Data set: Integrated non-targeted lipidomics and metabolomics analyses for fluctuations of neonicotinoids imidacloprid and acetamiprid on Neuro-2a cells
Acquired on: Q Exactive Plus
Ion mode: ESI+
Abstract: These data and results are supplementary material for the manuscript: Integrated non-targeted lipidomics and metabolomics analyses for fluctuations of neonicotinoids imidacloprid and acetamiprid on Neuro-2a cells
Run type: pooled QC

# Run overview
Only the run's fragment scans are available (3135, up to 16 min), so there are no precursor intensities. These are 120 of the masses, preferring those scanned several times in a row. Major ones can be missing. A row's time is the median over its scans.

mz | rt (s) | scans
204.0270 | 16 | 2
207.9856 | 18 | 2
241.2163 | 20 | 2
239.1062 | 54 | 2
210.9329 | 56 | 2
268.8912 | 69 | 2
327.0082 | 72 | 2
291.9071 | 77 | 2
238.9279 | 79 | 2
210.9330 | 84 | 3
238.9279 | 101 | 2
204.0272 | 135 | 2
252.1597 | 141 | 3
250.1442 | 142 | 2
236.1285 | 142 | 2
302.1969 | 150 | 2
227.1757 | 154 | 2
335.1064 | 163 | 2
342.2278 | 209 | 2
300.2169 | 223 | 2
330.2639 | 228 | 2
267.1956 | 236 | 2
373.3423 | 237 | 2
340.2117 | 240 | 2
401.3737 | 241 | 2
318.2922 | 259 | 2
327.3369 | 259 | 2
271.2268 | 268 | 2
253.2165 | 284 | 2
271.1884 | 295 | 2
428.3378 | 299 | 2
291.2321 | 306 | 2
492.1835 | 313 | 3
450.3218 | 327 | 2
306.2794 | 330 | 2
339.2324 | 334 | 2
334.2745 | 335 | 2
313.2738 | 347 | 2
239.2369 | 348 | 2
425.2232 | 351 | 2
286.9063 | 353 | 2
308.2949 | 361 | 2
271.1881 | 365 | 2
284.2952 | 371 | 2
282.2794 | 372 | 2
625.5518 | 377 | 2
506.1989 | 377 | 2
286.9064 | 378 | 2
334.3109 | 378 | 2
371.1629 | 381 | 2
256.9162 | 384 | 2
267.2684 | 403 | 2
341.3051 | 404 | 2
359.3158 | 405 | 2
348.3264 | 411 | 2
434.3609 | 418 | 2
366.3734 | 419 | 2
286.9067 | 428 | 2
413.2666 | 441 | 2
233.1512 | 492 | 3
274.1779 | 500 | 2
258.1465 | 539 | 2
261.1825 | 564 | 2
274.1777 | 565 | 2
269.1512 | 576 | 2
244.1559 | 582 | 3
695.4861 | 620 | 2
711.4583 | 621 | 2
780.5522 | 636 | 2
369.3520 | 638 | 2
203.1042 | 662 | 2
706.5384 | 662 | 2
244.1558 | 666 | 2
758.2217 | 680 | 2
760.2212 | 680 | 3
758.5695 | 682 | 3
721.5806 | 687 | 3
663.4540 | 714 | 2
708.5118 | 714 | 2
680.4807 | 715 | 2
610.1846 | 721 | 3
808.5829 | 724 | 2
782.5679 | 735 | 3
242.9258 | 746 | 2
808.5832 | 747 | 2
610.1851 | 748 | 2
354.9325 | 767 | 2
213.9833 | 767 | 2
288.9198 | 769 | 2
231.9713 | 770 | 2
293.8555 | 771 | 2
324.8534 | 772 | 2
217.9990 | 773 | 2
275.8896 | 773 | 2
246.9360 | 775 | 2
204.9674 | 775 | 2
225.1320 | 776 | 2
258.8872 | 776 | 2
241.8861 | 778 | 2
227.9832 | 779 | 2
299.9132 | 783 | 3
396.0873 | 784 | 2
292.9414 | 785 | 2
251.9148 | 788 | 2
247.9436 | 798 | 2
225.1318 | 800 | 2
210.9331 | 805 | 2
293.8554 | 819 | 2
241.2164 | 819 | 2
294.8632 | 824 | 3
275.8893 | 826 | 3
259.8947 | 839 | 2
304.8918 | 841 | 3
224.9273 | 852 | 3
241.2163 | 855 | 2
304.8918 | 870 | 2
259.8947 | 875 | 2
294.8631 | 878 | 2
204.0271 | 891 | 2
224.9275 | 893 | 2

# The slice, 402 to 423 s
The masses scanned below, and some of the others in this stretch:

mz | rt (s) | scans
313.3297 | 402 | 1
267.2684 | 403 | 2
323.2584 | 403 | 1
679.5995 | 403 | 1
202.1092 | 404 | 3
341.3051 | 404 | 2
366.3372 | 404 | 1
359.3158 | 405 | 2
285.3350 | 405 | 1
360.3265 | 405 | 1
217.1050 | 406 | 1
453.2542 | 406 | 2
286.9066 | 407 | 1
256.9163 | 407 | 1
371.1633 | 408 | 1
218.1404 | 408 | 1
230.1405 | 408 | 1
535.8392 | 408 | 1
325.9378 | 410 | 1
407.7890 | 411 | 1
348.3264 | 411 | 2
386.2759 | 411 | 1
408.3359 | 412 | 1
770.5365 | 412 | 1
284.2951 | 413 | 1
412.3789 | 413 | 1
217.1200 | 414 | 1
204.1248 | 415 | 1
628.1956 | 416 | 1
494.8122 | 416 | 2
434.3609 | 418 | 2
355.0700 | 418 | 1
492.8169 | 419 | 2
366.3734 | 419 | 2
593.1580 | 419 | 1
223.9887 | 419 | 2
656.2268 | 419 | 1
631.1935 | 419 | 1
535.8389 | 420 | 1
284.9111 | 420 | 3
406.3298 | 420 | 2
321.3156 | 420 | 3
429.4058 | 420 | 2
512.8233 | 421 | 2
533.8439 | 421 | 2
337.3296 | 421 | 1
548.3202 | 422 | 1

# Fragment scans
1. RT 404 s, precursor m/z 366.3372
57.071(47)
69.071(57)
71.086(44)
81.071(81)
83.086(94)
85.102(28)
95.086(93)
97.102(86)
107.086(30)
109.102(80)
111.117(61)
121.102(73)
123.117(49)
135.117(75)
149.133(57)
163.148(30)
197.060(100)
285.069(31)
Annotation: Composition C23H44NO2+; not identified further.
Annotated peaks:
  57.071 C4H9+
  69.071 C5H9+
  71.086 C5H11+
  81.071 C6H9+
  83.086 C6H11+
  85.102 C6H13+
  95.086 C7H11+
  97.102 C7H13+
  107.086 C8H11+
  109.102 C8H13+
  111.117 C8H15+
  121.102 C9H13+
  123.117 C9H15+
  135.117 C10H15+
  149.133 C11H17+
  163.148 C12H19+

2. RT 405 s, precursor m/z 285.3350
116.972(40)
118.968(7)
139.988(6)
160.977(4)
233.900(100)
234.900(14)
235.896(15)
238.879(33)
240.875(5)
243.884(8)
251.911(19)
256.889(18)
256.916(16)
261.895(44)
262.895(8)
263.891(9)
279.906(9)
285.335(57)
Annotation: Reads as inorganic or metal-containing ion.

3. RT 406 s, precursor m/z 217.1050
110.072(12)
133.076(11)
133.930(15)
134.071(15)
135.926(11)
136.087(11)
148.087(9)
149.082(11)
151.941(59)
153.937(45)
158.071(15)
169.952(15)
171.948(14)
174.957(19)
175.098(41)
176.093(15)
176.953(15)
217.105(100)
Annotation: Small ions: 148.087 C8H10N3+, 136.087 C7H10N3+, 134.071 C7H8N3+, 133.076 C8H9N2+, 110.072 C5H8N3+.

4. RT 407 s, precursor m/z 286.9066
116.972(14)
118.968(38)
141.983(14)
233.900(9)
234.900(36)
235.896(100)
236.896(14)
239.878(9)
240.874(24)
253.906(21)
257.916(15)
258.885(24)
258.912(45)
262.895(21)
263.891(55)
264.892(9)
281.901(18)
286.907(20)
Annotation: Reads as inorganic or metal-containing ion.

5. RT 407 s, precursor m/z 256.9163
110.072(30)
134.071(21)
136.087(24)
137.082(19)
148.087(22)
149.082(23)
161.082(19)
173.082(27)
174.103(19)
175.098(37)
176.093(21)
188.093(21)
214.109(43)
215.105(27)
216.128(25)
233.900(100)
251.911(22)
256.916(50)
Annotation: No annotation.

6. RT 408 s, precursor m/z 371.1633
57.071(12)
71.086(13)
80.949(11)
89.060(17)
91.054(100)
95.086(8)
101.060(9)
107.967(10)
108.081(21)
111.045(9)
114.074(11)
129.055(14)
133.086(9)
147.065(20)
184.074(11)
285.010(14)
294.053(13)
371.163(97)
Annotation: Tentative composition C23H24NaO3+. Possibly formed in the source.
Annotated peaks:
  57.071 C4H9+
  71.086 C5H11+
  91.054 C7H7+
  95.086 C7H11+
  101.060 C5H9O2+
  111.045 C6H7O2+
  129.055 C6H9O3+
  371.163 C23H24NaO3+ precursor

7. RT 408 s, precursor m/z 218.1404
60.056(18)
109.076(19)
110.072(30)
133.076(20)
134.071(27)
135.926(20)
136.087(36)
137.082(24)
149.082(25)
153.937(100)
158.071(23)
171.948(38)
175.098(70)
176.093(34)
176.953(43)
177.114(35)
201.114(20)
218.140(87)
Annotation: Tentative composition C11H16N5+. The call may need more than this one scan.
Annotated peaks:
  109.076 C6H9N2+
  110.072 C5H8N3+
  133.076 C8H9N2+ (C3H7N3 lost)
  134.071 C7H8N3+ (C4H8N2 lost)
  136.087 C7H10N3+ (C4H6N2 lost)
  137.082 C6H9N4+ (C5H7N lost)
  149.082 C7H9N4+ (C4H7N lost)
  158.071 C9H8N3+ (C2H8N2 lost)
  175.098 C9H11N4+ (C2H5N lost)
  176.093 C8H10N5+ (C3H6 lost)
  201.114 C11H13N4+ (NH3 lost)
  218.140 C11H16N5+ precursor

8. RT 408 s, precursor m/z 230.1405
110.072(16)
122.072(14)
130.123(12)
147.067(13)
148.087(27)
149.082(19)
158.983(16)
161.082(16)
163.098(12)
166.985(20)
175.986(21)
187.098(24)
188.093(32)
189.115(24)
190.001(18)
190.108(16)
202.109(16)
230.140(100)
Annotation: Tentative composition C12H16N5+. The call may need more than this one scan.
Annotated peaks:
  110.072 C5H8N3+
  122.072 C6H8N3+
  147.067 C7H7N4+ (C5H9N lost)
  148.087 C8H10N3+ (C4H6N2 lost)
  149.082 C7H9N4+ (C5H7N lost)
  161.082 C8H9N4+ (C4H7N lost)
  163.098 C8H11N4+ (C4H5N lost)
  187.098 C10H11N4+ (C2H5N lost)
  188.093 C9H10N5+ (C3H6 lost)
  189.115 C10H13N4+ (C2H3N lost)
  202.109 C10H12N5+ (C2H4 lost)
  230.140 C12H16N5+ precursor

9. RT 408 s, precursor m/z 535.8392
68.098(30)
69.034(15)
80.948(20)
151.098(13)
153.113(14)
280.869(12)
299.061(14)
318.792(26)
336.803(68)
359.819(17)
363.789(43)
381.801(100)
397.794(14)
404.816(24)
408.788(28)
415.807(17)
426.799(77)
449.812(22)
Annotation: Reads as inorganic or metal-containing ion.

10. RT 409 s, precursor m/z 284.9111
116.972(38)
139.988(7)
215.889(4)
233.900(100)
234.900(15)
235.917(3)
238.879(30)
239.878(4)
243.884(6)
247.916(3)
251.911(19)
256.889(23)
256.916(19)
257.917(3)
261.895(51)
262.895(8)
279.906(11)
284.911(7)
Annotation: Reads as inorganic or metal-containing ion.

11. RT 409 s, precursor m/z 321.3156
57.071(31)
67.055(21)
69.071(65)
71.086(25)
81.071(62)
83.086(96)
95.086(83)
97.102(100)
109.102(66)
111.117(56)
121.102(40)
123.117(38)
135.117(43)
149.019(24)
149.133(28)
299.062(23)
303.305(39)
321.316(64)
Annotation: Tentative composition C22H41O+. A better scan would help confirm this.
Annotated peaks:
  57.071 C4H9+
  67.055 C5H7+
  69.071 C5H9+
  71.086 C5H11+
  81.071 C6H9+
  83.086 C6H11+
  95.086 C7H11+
  97.102 C7H13+
  109.102 C8H13+
  111.117 C8H15+
  121.102 C9H13+
  123.117 C9H15+
  135.117 C10H15+
  149.133 C11H17+
  303.305 C22H39+ (H2O lost)
  321.316 C22H41O+ precursor

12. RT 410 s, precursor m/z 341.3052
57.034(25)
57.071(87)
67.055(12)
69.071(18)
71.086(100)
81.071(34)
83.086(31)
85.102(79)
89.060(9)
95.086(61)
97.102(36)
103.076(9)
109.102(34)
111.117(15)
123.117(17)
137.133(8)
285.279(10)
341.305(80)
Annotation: Likely the lipid MG 18:0 (C21H42O4, [M+H-H2O]+).
Annotated peaks:
  57.034 C3H5O+
  57.071 C4H9+
  67.055 C5H7+
  69.071 C5H9+
  71.086 C5H11+
  81.071 C6H9+
  83.086 C6H11+
  85.102 C6H13+
  95.086 C7H11+
  97.102 C7H13+
  103.076 C5H11O2+
  109.102 C8H13+
  111.117 C8H15+
  123.117 C9H15+
  137.133 C10H17+
  341.305 C21H41O3+ precursor

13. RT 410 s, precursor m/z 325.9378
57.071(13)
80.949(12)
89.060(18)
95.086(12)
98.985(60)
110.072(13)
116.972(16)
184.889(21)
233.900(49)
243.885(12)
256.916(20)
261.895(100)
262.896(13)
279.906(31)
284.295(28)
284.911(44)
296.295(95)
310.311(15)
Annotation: Reads as inorganic or metal-containing ion.

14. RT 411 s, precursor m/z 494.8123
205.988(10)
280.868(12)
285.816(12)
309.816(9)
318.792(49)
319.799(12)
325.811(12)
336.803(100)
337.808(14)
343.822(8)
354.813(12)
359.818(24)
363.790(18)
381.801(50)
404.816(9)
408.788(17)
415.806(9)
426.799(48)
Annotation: Reads as inorganic or metal-containing ion.

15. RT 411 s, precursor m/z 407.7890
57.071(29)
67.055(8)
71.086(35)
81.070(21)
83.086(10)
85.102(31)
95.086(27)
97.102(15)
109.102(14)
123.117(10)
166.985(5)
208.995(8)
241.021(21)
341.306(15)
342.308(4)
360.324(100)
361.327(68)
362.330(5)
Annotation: Small ions: 123.117 C9H15+, 109.102 C8H13+, 97.102 C7H13+, 95.086 C7H11+, 85.102 C6H13+, 83.086 C6H11+, 81.070 C6H9+.

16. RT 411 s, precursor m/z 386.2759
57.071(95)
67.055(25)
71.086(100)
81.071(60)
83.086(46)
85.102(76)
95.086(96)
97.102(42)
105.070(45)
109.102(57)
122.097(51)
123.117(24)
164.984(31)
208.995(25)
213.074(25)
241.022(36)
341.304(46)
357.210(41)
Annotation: Small ions: 123.117 C9H15+, 122.097 C8H12N+, 109.102 C8H13+, 105.070 C8H9+, 97.102 C7H13+, 95.086 C7H11+, 85.102 C6H13+, 83.086 C6H11+, 81.071 C6H9+, 71.086 C5H11+.

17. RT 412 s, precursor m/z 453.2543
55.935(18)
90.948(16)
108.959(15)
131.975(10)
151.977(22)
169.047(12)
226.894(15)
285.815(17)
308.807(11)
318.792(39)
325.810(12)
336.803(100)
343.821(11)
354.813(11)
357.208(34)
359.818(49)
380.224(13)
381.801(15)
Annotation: No confident match or formula.

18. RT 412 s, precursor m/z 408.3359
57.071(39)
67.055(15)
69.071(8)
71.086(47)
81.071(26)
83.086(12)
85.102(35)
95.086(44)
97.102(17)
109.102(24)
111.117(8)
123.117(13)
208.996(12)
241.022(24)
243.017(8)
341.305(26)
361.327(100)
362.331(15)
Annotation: Tentative composition C23H45NNaO3+. The selected precursor is its M+2 isotope peak.

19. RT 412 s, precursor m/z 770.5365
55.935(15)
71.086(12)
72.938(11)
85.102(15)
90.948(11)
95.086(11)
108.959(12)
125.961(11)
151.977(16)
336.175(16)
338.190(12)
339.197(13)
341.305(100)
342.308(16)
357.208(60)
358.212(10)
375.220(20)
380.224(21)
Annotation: Small ions: 95.086 C7H11+, 85.102 C6H13+, 71.086 C5H11+.

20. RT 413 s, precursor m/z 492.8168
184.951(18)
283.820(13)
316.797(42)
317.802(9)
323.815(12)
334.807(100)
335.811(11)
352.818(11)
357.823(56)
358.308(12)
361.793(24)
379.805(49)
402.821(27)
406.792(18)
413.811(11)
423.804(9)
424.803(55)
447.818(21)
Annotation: Reads as inorganic or metal-containing ion.

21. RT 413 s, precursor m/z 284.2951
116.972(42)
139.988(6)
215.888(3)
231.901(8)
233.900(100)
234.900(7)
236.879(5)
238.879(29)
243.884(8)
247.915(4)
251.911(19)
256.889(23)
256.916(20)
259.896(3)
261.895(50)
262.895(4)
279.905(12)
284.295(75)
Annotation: Reads as inorganic or metal-containing ion.

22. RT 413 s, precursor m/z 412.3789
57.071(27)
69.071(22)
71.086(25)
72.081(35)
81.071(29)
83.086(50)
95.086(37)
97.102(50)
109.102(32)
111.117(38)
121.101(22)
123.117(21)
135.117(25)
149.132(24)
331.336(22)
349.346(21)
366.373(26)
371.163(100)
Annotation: Tentative composition C25H50NO3+. This ion alone may not settle the call.
Annotated peaks:
  57.071 C4H9+
  69.071 C5H9+
  71.086 C5H11+
  72.081 C4H10N+
  81.071 C6H9+
  83.086 C6H11+
  95.086 C7H11+
  97.102 C7H13+
  109.102 C8H13+
  111.117 C8H15+
  121.101 C9H13+
  123.117 C9H15+
  135.117 C10H15+
  149.132 C11H17+
  331.336 C24H43+
  366.373 C24H48NO+ (CH2O2 lost)

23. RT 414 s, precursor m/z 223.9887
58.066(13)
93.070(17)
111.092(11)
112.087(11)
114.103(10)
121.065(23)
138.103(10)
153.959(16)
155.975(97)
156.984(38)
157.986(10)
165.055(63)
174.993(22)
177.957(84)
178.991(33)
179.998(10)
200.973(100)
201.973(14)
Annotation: Reads as inorganic or metal-containing ion. A better scan would help confirm this.

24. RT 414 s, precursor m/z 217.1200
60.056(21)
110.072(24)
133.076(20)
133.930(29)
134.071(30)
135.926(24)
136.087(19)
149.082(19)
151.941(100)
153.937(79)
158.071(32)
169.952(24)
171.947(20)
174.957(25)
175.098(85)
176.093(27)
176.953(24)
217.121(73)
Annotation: Tentative composition C10H13N6+. The call may need more than this one scan.
Annotated peaks:
  110.072 C5H8N3+
  133.076 C8H9N2+ (C2H4N4 lost)
  134.071 C7H8N3+ (C3H5N3 lost)
  136.087 C7H10N3+ (C3H3N3 lost)
  149.082 C7H9N4+ (C3H4N2 lost)
  158.071 C9H8N3+ (CH5N3 lost)
  175.098 C9H11N4+ (CH2N2 lost)
  176.093 C8H10N5+ (C2H3N lost)
  217.121 C10H13N6+ precursor

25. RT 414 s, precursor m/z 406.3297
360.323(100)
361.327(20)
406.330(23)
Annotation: Ion C23H45NNaO3+, likely [M+Na]+ of C23H45NO3; structure open.

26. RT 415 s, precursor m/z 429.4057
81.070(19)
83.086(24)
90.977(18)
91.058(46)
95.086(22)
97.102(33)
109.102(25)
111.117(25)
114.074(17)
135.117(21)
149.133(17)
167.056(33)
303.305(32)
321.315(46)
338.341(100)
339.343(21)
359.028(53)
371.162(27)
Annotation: Tentative composition C25H53N2O3+.

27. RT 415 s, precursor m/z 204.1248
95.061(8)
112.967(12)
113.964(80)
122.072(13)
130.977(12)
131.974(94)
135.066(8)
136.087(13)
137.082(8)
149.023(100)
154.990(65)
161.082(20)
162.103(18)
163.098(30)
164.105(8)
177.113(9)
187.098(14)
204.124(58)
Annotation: Tentative composition C10H14N5+. The call may need more than this one scan. Some main peaks are unassigned, so the spectrum may be mixed.

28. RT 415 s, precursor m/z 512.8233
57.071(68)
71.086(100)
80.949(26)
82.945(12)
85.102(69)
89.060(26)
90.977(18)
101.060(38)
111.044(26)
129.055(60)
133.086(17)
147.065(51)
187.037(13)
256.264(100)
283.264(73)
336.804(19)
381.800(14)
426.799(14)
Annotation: Small ions: 133.086 C6H13O3+, 129.055 C6H9O3+, 111.044 C6H7O2+, 101.060 C5H9O2+, 89.060 C4H9O2+, 85.102 C6H13+, 71.086 C5H11+.

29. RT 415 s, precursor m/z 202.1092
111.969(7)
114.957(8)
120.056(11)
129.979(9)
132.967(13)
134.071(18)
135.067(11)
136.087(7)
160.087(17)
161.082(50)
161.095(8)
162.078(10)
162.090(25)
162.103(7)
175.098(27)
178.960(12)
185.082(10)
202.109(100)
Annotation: Tentative composition C10H12N5+. The call may need more than this one scan.
Annotated peaks:
  120.056 C6H6N3+ (C4H6N2 lost)
  134.071 C7H8N3+ (C3H4N2 lost)
  135.067 C6H7N4+ (C4H5N lost)
  136.087 C7H10N3+ (C3H2N2 lost)
  160.087 C9H10N3+ (CH2N2 lost)
  161.082 C8H9N4+ (C2H3N lost)
  161.095 C9H11N3+•
  162.078 C7H8N5+ (C3H4 lost)
  162.090 C8H10N4+•
  162.103 C9H12N3+ (CN2 lost)
  175.098 C9H11N4+ (HCN lost)
  185.082 C10H9N4+ (NH3 lost)
  202.109 C10H12N5+ precursor

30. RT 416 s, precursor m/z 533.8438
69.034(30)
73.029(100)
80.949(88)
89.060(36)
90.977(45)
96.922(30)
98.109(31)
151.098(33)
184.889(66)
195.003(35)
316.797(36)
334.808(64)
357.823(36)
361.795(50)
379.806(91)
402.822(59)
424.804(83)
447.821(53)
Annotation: Reads as inorganic or metal-containing ion.

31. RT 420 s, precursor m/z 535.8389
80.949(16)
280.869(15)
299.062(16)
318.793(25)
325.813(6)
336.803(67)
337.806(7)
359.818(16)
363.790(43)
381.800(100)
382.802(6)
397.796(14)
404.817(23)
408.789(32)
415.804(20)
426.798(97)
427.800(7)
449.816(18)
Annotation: Reads as inorganic or metal-containing ion.

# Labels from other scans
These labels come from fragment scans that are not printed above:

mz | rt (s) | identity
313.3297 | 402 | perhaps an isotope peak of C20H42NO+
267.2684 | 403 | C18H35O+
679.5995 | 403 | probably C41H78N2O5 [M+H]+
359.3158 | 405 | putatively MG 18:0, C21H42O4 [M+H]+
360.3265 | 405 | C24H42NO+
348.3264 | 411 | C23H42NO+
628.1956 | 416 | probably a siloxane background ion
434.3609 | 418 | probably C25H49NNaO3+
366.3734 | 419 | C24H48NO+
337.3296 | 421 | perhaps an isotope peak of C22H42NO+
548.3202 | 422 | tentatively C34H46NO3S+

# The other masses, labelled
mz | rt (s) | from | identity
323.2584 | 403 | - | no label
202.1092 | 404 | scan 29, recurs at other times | tentatively C10H12N5+ (perhaps background, or a peak's tail)
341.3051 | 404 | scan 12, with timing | probably [M+H-H2O]+ of the molecule that gives 359.3158 (putatively MG 18:0)
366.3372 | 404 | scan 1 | C23H44NO2+
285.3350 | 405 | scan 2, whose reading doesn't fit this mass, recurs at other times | no label (perhaps background, or a peak's tail)
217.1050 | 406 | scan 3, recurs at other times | no label (perhaps background, or a peak's tail)
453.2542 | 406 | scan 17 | no label
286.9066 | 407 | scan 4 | probably an inorganic or metal-containing ion
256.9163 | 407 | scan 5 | no label
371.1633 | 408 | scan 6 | tentatively C23H24NaO3+
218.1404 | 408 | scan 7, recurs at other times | tentatively C11H16N5+ (perhaps background, or a peak's tail)
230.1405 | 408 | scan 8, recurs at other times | tentatively C12H16N5+ (perhaps background, or a peak's tail)
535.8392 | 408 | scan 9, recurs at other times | probably an inorganic or metal-containing ion (perhaps background, or a peak's tail)
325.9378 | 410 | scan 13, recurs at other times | probably an inorganic or metal-containing ion (perhaps background, or a peak's tail)
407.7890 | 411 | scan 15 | no label
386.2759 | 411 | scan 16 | no label
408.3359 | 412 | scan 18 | perhaps an isotope peak of C23H45NNaO3+
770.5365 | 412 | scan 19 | no label
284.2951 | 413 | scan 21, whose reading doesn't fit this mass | no label
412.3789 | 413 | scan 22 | tentatively C25H50NO3+
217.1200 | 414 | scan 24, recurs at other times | tentatively C10H13N6+ (perhaps background, or a peak's tail)
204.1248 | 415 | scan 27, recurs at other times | tentatively C10H14N5+ (the spectrum may be mixed) (perhaps background, or a peak's tail)
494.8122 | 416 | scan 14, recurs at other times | probably an inorganic or metal-containing ion (perhaps background, or a peak's tail)
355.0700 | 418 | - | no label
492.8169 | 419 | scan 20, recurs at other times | probably an inorganic or metal-containing ion (perhaps background, or a peak's tail)
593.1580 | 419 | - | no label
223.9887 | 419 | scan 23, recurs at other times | probably an inorganic or metal-containing ion (perhaps background, or a peak's tail)
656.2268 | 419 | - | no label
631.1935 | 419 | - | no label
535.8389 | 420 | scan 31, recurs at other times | probably an inorganic or metal-containing ion (perhaps background, or a peak's tail)
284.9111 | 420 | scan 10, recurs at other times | probably an inorganic or metal-containing ion (perhaps background, or a peak's tail)
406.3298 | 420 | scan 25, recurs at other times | probably C23H45NO3 [M+Na]+ (perhaps background, or a peak's tail)
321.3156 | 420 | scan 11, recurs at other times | tentatively C22H41O+ (perhaps background, or a peak's tail)
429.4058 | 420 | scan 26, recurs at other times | tentatively C25H53N2O3+ (perhaps background, or a peak's tail)
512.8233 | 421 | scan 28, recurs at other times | no label (perhaps background, or a peak's tail)
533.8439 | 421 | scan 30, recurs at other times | probably an inorganic or metal-containing ion (perhaps background, or a peak's tail)

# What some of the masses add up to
- At 405 s, 2 masses probably come from one molecule, putatively MG 18:0 (C21H42O4): 359.3158 [M+H]+ and 341.3051 [M+H-H2O]+.